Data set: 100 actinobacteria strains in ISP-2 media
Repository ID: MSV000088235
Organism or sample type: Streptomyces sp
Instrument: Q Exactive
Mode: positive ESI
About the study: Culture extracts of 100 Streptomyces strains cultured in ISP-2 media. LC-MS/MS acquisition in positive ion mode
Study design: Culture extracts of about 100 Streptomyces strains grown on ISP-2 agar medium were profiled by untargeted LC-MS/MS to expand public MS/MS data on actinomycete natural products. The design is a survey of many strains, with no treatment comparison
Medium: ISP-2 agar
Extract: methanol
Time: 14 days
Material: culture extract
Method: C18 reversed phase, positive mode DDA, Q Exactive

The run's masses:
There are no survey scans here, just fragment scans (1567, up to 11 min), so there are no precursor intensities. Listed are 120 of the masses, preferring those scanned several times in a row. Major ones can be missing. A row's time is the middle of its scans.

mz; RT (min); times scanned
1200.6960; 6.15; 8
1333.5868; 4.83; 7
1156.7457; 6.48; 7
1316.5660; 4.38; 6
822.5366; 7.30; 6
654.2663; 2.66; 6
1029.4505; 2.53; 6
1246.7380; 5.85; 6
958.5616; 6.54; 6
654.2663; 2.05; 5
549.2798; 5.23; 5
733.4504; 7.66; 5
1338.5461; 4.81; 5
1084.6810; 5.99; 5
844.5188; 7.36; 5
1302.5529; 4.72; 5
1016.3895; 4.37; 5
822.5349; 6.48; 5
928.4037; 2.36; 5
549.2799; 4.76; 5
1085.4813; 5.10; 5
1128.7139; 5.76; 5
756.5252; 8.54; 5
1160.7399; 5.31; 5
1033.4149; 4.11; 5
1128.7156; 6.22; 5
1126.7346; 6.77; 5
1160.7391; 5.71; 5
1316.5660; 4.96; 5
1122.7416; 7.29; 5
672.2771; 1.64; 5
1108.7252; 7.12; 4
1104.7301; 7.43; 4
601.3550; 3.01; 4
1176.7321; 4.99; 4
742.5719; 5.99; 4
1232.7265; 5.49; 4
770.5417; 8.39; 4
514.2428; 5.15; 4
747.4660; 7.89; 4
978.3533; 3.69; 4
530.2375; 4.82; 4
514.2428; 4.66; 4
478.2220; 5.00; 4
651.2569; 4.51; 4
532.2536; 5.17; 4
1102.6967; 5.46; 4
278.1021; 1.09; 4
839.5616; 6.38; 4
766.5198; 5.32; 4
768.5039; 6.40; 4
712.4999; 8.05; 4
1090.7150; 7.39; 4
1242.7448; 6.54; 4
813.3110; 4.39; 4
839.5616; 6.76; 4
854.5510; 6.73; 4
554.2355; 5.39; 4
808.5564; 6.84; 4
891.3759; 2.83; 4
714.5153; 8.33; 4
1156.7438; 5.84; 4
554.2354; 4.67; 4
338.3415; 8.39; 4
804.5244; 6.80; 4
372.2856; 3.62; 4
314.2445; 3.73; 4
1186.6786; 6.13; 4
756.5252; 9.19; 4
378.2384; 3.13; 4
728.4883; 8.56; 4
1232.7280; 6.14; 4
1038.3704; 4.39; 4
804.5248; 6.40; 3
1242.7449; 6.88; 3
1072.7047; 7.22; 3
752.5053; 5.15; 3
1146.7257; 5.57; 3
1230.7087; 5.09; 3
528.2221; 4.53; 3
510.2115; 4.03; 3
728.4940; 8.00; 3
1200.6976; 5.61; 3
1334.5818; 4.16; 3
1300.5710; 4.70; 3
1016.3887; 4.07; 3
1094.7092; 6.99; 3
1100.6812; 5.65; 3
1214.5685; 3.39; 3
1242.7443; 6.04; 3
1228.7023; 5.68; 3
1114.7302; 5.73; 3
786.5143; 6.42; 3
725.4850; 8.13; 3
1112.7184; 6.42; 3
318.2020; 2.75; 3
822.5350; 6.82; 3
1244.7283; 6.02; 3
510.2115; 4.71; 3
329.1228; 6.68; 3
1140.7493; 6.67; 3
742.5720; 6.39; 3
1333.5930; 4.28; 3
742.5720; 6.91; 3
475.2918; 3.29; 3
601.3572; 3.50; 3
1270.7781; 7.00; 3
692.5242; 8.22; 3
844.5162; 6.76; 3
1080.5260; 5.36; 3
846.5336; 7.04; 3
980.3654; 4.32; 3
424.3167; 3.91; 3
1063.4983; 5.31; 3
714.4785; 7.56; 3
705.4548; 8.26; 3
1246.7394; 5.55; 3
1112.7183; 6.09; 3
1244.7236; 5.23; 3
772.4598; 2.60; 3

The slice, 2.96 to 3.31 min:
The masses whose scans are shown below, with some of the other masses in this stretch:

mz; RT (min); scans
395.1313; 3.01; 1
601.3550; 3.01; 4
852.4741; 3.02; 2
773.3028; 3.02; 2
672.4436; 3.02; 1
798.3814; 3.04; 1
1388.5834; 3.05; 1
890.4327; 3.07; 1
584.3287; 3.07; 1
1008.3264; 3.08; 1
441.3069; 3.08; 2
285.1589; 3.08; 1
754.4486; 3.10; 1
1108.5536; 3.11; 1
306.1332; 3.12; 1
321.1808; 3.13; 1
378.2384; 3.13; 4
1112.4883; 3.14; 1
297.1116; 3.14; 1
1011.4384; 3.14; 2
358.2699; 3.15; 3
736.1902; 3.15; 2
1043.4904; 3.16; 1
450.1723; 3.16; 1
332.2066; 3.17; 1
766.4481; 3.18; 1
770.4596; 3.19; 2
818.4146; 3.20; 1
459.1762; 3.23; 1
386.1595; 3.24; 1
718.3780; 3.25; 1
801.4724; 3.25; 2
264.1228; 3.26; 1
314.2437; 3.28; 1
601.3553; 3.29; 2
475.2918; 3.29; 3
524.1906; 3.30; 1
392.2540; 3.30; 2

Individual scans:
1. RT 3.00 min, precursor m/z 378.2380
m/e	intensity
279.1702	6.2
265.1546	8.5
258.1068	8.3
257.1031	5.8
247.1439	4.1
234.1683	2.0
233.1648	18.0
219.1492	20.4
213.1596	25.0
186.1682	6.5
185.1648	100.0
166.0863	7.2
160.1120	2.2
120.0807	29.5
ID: [M+H]+ of C20H31N3O4; a weak lead is Ile-Val-Phe, CCC(C)C(N)C(=O)NC(C(=O)NC(Cc1ccccc1)C(=O)O)C(C)C or something close to it. Class: Polypeptides.
Assigned peaks: 120.0807 C8H10N+; 166.0863 C9H12NO2+; 185.1648 C10H21N2O+; 213.1596 C11H21N2O2+; 219.1492 C13H19N2O+; 233.1648 C14H21N2O+; 247.1439 C14H19N2O2+; 265.1546 C14H21N2O3+; 279.1702 C15H23N2O3+ loss of C5H9NO
Chance of each structure for C20H31N3O4 [M+H]+: Ile-Val-Phe, CCC(C)C(N)C(=O)NC(C(=O)NC(Cc1ccccc1)C(=O)O)C(C)C: 0.12; Leu-Val-Phe, CC(C)CC(N)C(=O)NC(C(=O)NC(Cc1ccccc1)C(=O)O)C(C)C: 0.10; Val-Leu-Phe, CC(C)CC(NC(=O)C(N)C(C)C)C(=O)NC(Cc1ccccc1)C(=O)O: 0.07; Val-Ile-Phe, CCC(C)C(NC(=O)C(N)C(C)C)C(=O)NC(Cc1ccccc1)C(=O)O: 0.06; not listed: 0.65

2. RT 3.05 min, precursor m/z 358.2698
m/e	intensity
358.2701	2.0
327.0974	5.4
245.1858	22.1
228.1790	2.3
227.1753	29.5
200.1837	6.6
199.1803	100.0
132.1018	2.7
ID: Likely formula C18H35N3O4 ([M+H]+, ion C18H36N3O4+).
Assigned peaks: 199.1803 C11H23N2O+; 227.1753 C12H23N2O2+; 245.1858 C12H25N2O3+; 358.2701 C18H36N3O4+ precursor
Chance of each structure for C18H35N3O4 [M+H]+: Leu-leu-leu, CC(C)CC(N)C(=O)NC(CC(C)C)C(=O)NC(CC(C)C)C(=O)O: 0.17; Ile-Ile-Ile, CCC(C)C(N)C(=O)NC(C(=O)NC(C(=O)O)C(C)CC)C(C)CC: 0.03; not listed: 0.80

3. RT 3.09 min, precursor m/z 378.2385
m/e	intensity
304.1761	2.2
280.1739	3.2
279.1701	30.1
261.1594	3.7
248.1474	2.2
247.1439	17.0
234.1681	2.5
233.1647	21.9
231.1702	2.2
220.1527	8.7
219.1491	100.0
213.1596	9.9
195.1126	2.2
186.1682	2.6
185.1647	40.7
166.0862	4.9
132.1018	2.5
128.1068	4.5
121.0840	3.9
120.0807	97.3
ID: [M+H]+ of C20H31N3O4; a weak lead is Phe-Leu-Val, CC(C)CC(NC(=O)C(N)Cc1ccccc1)C(=O)NC(C(=O)O)C(C)C or something close to it.
Assigned peaks: 120.0807 C8H10N+; 128.1068 C7H14NO+; 166.0862 C9H12NO2+; 185.1647 C10H21N2O+; 213.1596 C11H21N2O2+; 219.1491 C13H19N2O+; 233.1647 C14H21N2O+; 247.1439 C14H19N2O2+; 279.1701 C15H23N2O3+ loss of C5H9NO

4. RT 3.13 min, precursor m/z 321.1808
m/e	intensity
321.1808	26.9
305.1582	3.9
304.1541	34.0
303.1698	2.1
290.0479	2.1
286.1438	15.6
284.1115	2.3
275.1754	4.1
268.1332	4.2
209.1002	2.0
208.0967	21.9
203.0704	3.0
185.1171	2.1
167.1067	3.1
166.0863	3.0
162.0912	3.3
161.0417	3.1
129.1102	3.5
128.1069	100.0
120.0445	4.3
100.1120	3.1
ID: Likely formula C17H24N2O4 ([M+H]+, ion C17H25N2O4+).
Assigned peaks: 120.0445 C7H6NO+; 128.1069 C7H14NO+; 208.0967 C11H14NO3+; 268.1332 C17H18NO2+ loss of 2 H2O + NH3; 275.1754 C16H23N2O2+ loss of CH2O2; 286.1438 C17H20NO3+ loss of H2O + NH3; 304.1541 C17H22NO4+ loss of NH3; 321.1808 C17H25N2O4+ precursor

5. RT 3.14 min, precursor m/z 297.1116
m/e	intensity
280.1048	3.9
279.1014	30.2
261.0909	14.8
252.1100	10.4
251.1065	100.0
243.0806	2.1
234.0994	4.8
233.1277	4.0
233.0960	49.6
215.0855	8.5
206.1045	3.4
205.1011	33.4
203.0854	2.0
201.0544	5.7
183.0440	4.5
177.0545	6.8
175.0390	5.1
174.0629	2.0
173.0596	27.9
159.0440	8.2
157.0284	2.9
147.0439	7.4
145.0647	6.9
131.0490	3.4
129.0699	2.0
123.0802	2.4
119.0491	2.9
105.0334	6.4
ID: The ion is C18H17O4+.
Assigned peaks: 105.0334 C7H5O+; 145.0647 C10H9O+; 147.0439 C9H7O2+; 159.0440 C10H7O2+; 173.0596 C11H9O2+; 175.0390 C10H7O3+; 177.0545 C10H9O3+; 183.0440 C12H7O2+; 201.0544 C12H9O3+ loss of C6H8O; 205.1011 C16H13+ loss of C2H4O4; 215.0855 C17H11+; 233.0960 C17H13O+ loss of CH2O2 + H2O; 251.1065 C17H15O2+ loss of CH2O2; 261.0909 C18H13O2+ loss of 2 H2O; 279.1014 C18H15O3+ loss of H2O

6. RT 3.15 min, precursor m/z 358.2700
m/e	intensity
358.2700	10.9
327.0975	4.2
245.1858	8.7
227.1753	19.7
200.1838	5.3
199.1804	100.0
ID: Likely formula C18H35N3O4 ([M+H]+, ion C18H36N3O4+).
Assigned peaks: 199.1804 C11H23N2O+; 227.1753 C12H23N2O2+; 245.1858 C12H25N2O3+; 358.2700 C18H36N3O4+ precursor
Chance of each structure for C18H35N3O4 [M+H]+: Leu-leu-leu, CC(C)CC(N)C(=O)NC(CC(C)C)C(=O)NC(CC(C)C)C(=O)O: 0.17; Ile-Ile-Ile, CCC(C)C(N)C(=O)NC(C(=O)NC(C(=O)O)C(C)CC)C(C)CC: 0.03; not listed: 0.80

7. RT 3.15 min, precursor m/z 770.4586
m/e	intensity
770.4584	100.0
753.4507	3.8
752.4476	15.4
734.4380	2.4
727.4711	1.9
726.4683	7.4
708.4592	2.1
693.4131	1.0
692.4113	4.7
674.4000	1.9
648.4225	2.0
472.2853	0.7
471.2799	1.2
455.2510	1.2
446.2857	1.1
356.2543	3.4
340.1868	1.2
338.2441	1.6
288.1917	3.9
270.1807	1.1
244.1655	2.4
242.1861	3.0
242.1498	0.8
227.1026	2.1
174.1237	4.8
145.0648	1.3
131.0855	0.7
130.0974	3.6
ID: Losses from the precursor: H2O to 752.4476, 2 H2O to 734.4380, CO2 to 726.4683, C6H6 to 692.4113. Fragments with one fitting formula: 174.1237 C7H16N3O2+, 130.0974 C5H12N3O+.

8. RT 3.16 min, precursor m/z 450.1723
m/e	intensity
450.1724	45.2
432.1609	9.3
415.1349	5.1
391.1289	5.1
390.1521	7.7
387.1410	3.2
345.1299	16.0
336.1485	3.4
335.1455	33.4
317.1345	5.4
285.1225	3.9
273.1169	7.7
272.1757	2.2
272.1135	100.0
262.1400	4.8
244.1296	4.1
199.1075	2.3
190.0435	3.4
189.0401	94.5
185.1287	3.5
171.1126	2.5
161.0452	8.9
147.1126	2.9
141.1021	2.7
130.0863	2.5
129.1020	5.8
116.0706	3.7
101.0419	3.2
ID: Likely formula C18H31N3O6S2 ([M+H]+, ion C18H32N3O6S2+).
Assigned peaks: 129.1020 C6H13N2O+; 244.1296 C10H18N3O4+; 317.1345 C14H25N2O2S2+; 335.1455 C14H27N2O3S2+; 345.1299 C15H25N2O3S2+; 390.1521 C16H28N3O4S2+ loss of C2H4O2; 415.1349 C18H27N2O5S2+ loss of H2O + NH3; 432.1609 C18H30N3O5S2+ loss of H2O; 450.1724 C18H32N3O6S2+ precursor
Chance of each structure for C18H31N3O6S2 [M+H]+: NC(CC(=O)O)C(=O)NC(CCCCNC(=O)CCCCC1CCSS1)C(=O)O: 0.17; NC(CCCCNC(=O)CCCCC1CCSS1)C(=O)NC(CC(=O)O)C(=O)O (in silico): 0.11; not listed: 0.72

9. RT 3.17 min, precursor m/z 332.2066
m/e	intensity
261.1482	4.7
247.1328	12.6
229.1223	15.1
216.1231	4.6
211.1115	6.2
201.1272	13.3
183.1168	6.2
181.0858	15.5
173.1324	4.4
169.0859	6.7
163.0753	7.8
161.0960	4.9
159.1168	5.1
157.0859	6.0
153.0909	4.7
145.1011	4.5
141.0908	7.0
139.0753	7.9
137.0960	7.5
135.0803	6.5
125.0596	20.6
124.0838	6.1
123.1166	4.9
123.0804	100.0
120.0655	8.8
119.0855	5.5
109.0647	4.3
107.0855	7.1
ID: Tentative composition C16H30NO6+.
Assigned peaks: 107.0855 C8H11+; 109.0647 C7H9O+; 119.0855 C9H11+; 120.0655 C4H10NO3+; 123.0804 C8H11O+; 123.1166 C9H15+; 125.0596 C7H9O2+; 135.0803 C9H11O+; 137.0960 C9H13O+; 139.0753 C8H11O2+; 141.0908 C8H13O2+; 145.1011 C11H13+; 153.0909 C9H13O2+; 157.0859 C8H13O3+; 159.1168 C12H15+; 161.0960 C11H13O+; 163.0753 C10H11O2+; 169.0859 C9H13O3+; 173.1324 C13H17+; 181.0858 C10H13O3+; 183.1168 C14H15+; 201.1272 C14H17O+; 216.1231 C10H18NO4+; 229.1223 C15H17O2+; 247.1328 C15H19O3+; 261.1482 C16H21O3+

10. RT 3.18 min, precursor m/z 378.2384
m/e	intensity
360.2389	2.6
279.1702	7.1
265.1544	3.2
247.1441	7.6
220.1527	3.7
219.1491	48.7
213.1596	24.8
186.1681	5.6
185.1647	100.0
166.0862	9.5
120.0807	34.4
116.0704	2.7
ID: [M+H]+ of C20H31N3O4; a weak lead is Ile-Val-Phe, CCC(C)C(N)C(=O)NC(C(=O)NC(Cc1ccccc1)C(=O)O)C(C)C or something close to it. Class: Polypeptides.
Assigned peaks: 120.0807 C8H10N+; 166.0862 C9H12NO2+; 185.1647 C10H21N2O+; 213.1596 C11H21N2O2+; 219.1491 C13H19N2O+; 247.1441 C14H19N2O2+; 279.1702 C15H23N2O3+ loss of C5H9NO
Chance of each structure for C20H31N3O4 [M+H]+: Ile-Val-Phe, CCC(C)C(N)C(=O)NC(C(=O)NC(Cc1ccccc1)C(=O)O)C(C)C: 0.12; Leu-Val-Phe, CC(C)CC(N)C(=O)NC(C(=O)NC(Cc1ccccc1)C(=O)O)C(C)C: 0.10; Val-Leu-Phe, CC(C)CC(NC(=O)C(N)C(C)C)C(=O)NC(Cc1ccccc1)C(=O)O: 0.07; Val-Ile-Phe, CCC(C)C(NC(=O)C(N)C(C)C)C(=O)NC(Cc1ccccc1)C(=O)O: 0.06; not listed: 0.65

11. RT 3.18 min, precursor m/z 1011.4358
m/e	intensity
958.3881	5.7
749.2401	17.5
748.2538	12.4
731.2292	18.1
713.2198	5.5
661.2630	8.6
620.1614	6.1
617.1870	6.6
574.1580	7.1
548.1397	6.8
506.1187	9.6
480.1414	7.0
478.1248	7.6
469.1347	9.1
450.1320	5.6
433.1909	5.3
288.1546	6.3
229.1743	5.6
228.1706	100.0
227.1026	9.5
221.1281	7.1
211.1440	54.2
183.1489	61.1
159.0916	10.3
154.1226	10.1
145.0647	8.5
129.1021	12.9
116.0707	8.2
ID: Fragments with one fitting formula: 159.0916 C10H11N2+, 154.1226 C9H16NO+, 129.1021 C6H13N2O+, 116.0707 C5H10NO2+.

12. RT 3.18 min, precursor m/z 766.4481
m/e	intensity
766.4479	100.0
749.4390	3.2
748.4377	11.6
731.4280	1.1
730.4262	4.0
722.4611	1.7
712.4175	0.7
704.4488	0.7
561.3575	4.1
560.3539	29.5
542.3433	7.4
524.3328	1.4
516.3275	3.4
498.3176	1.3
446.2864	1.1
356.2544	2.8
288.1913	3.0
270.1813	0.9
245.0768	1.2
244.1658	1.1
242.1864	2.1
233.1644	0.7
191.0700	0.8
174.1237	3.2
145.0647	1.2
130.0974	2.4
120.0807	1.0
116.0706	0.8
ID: Losses from the precursor: H2O to 748.4377, 2 H2O to 730.4262. Fragments with one fitting formula: 174.1237 C7H16N3O2+, 130.0974 C5H12N3O+.

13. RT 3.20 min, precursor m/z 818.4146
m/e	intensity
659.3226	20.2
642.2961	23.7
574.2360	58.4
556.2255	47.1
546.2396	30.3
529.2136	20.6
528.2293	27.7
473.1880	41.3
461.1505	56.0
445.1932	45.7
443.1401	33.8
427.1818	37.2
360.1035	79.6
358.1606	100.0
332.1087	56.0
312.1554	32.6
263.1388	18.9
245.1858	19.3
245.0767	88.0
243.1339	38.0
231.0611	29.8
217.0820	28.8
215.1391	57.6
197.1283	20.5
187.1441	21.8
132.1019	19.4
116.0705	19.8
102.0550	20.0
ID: Fragments with one fitting formula: 132.1019 C6H14NO2+, 116.0705 C5H10NO2+, 102.0550 C4H8NO2+.

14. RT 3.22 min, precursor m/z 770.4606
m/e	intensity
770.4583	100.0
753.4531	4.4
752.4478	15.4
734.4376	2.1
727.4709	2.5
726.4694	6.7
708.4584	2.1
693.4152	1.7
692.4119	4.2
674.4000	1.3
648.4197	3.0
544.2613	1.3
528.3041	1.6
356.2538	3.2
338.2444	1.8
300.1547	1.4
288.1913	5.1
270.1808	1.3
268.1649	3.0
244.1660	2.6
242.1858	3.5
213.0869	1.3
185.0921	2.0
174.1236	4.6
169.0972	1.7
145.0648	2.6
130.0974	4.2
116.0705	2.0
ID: Losses from the precursor: CO2 to 726.4694. Fragments with one fitting formula: 174.1236 C7H16N3O2+, 169.0972 C8H13N2O2+, 130.0974 C5H12N3O+, 116.0705 C5H10NO2+.

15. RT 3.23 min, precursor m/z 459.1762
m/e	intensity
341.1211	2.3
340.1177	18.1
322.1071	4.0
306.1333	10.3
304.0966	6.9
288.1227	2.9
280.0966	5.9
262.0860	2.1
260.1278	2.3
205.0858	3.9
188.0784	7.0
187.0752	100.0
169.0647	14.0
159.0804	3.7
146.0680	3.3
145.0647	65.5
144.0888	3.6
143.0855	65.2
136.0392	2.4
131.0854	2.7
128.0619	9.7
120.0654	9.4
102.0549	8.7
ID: Tentative formulas, best first: C23H27N2O8+, score 0.76. If right, neutral C23H26N2O8, [M+H]+. Under C23H27N2O8+: fragment formulas: 340.1177 C19H18NO5+, 306.1333 C16H20NO5+, 280.0966 C17H14NO3+, 187.0752 C12H11O2+, 169.0647 C12H9O+, 145.0647 C10H9O+, 143.0855 C11H11+, 120.0654 C4H10NO3+, 102.0549 C4H8NO2+.

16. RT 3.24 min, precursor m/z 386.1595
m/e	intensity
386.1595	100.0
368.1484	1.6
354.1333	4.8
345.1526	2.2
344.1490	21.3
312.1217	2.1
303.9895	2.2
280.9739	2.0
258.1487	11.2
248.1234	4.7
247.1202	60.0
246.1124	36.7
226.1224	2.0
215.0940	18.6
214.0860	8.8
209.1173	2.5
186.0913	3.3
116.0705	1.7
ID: Likely formula C21H23NO6 ([M+H]+, ion C21H24NO6+). Class: Tropones.
Assigned peaks: 186.0913 C12H12NO+; 209.1173 C12H17O3+; 214.0860 C13H12NO2+; 215.0940 C13H13NO2+•; 246.1124 C14H16NO3+; 247.1202 C14H17NO3+•; 258.1487 C16H20NO2+; 344.1490 C19H22NO5+ loss of C2H2O; 354.1333 C20H20NO5+ loss of CH4O; 386.1595 C21H24NO6+ precursor
Chance of each structure for C21H23NO6 [M+H]+: Colchiceine, COc1cc2c(c(OC)c1OC)-c1ccc(O)c(=O)cc1C(NC(C)=O)CC2: 0.49; 2-Demethylcolchicine, COc1cc2c(c(OC)c1O)-c1ccc(OC)c(=O)cc1C(NC(C)=O)CC2: 0.13; 3-Desmethylcolchicine, COc1c(O)cc2c(c1OC)-c1ccc(OC)c(=O)cc1C(NC(C)=O)CC2: 0.04; not listed: 0.34

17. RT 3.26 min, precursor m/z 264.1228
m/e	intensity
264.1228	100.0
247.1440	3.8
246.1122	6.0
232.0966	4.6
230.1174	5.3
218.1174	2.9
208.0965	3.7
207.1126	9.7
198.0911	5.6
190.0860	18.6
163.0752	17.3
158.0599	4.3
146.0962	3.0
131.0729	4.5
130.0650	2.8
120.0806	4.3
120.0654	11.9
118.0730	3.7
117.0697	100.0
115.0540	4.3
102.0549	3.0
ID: The ion is C14H18NO4+.
Assigned peaks: 115.0540 C9H7+; 117.0697 C9H9+; 120.0654 C4H10NO3+; 120.0806 C8H10N+; 158.0599 C10H8NO+; 163.0752 C10H11O2+; 190.0860 C11H12NO2+ loss of C3H6O2; 198.0911 C13H12NO+; 232.0966 C13H14NO3+ loss of CH4O; 246.1122 C14H16NO3+ loss of H2O; 264.1228 C14H18NO4+ precursor

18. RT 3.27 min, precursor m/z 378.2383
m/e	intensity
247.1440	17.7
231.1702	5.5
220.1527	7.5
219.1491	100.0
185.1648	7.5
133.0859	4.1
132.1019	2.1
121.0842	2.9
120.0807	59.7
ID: [M+H]+ of C20H31N3O4; a weak lead is Phe-Leu-Val, CC(C)CC(NC(=O)C(N)Cc1ccccc1)C(=O)NC(C(=O)O)C(C)C or something close to it.
Assigned peaks: 120.0807 C8H10N+; 185.1648 C10H21N2O+; 219.1491 C13H19N2O+; 231.1702 C11H23N2O3+; 247.1440 C14H19N2O2+

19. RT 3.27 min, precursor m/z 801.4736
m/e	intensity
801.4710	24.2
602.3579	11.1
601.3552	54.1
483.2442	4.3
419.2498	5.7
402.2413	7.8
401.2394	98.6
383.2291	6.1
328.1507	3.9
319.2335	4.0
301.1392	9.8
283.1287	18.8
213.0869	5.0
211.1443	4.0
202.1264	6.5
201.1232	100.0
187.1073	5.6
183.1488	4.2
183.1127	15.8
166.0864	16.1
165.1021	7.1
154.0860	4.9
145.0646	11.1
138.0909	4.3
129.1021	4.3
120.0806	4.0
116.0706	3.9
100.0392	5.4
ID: Tentative composition C36H65N8O12+.
Assigned peaks: 100.0392 C4H6NO2+; 120.0806 C8H10N+; 129.1021 C6H13N2O+; 138.0909 C8H12NO+; 145.0646 C10H9O+; 154.0860 C8H12NO2+; 165.1021 C9H13N2O+; 166.0864 C9H12NO2+; 183.1127 C9H15N2O2+; 183.1488 C10H19N2O+; 187.1073 C8H15N2O3+; 201.1232 C9H17N2O3+; 213.0869 C9H13N2O4+; 283.1287 C13H19N2O5+; 301.1392 C13H21N2O6+; 601.3552 C27H49N6O9+; 801.4710 C36H65N8O12+ precursor

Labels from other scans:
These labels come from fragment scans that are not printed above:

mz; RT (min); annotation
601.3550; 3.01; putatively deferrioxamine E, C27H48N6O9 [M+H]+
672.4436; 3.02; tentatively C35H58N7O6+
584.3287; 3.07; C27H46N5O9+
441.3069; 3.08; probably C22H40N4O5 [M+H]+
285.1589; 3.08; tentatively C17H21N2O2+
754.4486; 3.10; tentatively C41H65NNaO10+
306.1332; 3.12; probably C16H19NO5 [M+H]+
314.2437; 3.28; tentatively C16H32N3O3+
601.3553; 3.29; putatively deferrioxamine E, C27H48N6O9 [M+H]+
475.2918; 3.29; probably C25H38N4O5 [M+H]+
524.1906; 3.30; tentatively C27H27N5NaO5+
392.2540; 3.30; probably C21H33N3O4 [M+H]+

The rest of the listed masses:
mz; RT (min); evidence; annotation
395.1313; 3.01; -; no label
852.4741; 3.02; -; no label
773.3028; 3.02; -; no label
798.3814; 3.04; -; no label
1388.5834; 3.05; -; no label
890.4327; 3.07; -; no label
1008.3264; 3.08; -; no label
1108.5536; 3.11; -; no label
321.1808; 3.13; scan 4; probably C17H24N2O4 [M+H]+
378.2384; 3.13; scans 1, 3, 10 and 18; tentatively Ile-Val-Phe or an isomer, C20H31N3O4 [M+H]+
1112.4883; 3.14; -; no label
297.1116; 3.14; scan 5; C18H17O4+
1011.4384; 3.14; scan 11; no label
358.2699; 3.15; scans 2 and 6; probably C18H35N3O4 [M+H]+
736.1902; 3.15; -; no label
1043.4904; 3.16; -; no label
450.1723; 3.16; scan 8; probably C18H31N3O6S2 [M+H]+
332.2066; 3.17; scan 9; tentatively C16H30NO6+
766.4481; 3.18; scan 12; no label
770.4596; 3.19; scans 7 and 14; no label
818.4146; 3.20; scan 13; no label
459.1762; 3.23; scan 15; no label
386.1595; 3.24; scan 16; probably C21H23NO6 [M+H]+
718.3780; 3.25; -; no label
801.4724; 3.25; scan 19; tentatively C36H65N8O12+
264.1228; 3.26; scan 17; C14H18NO4+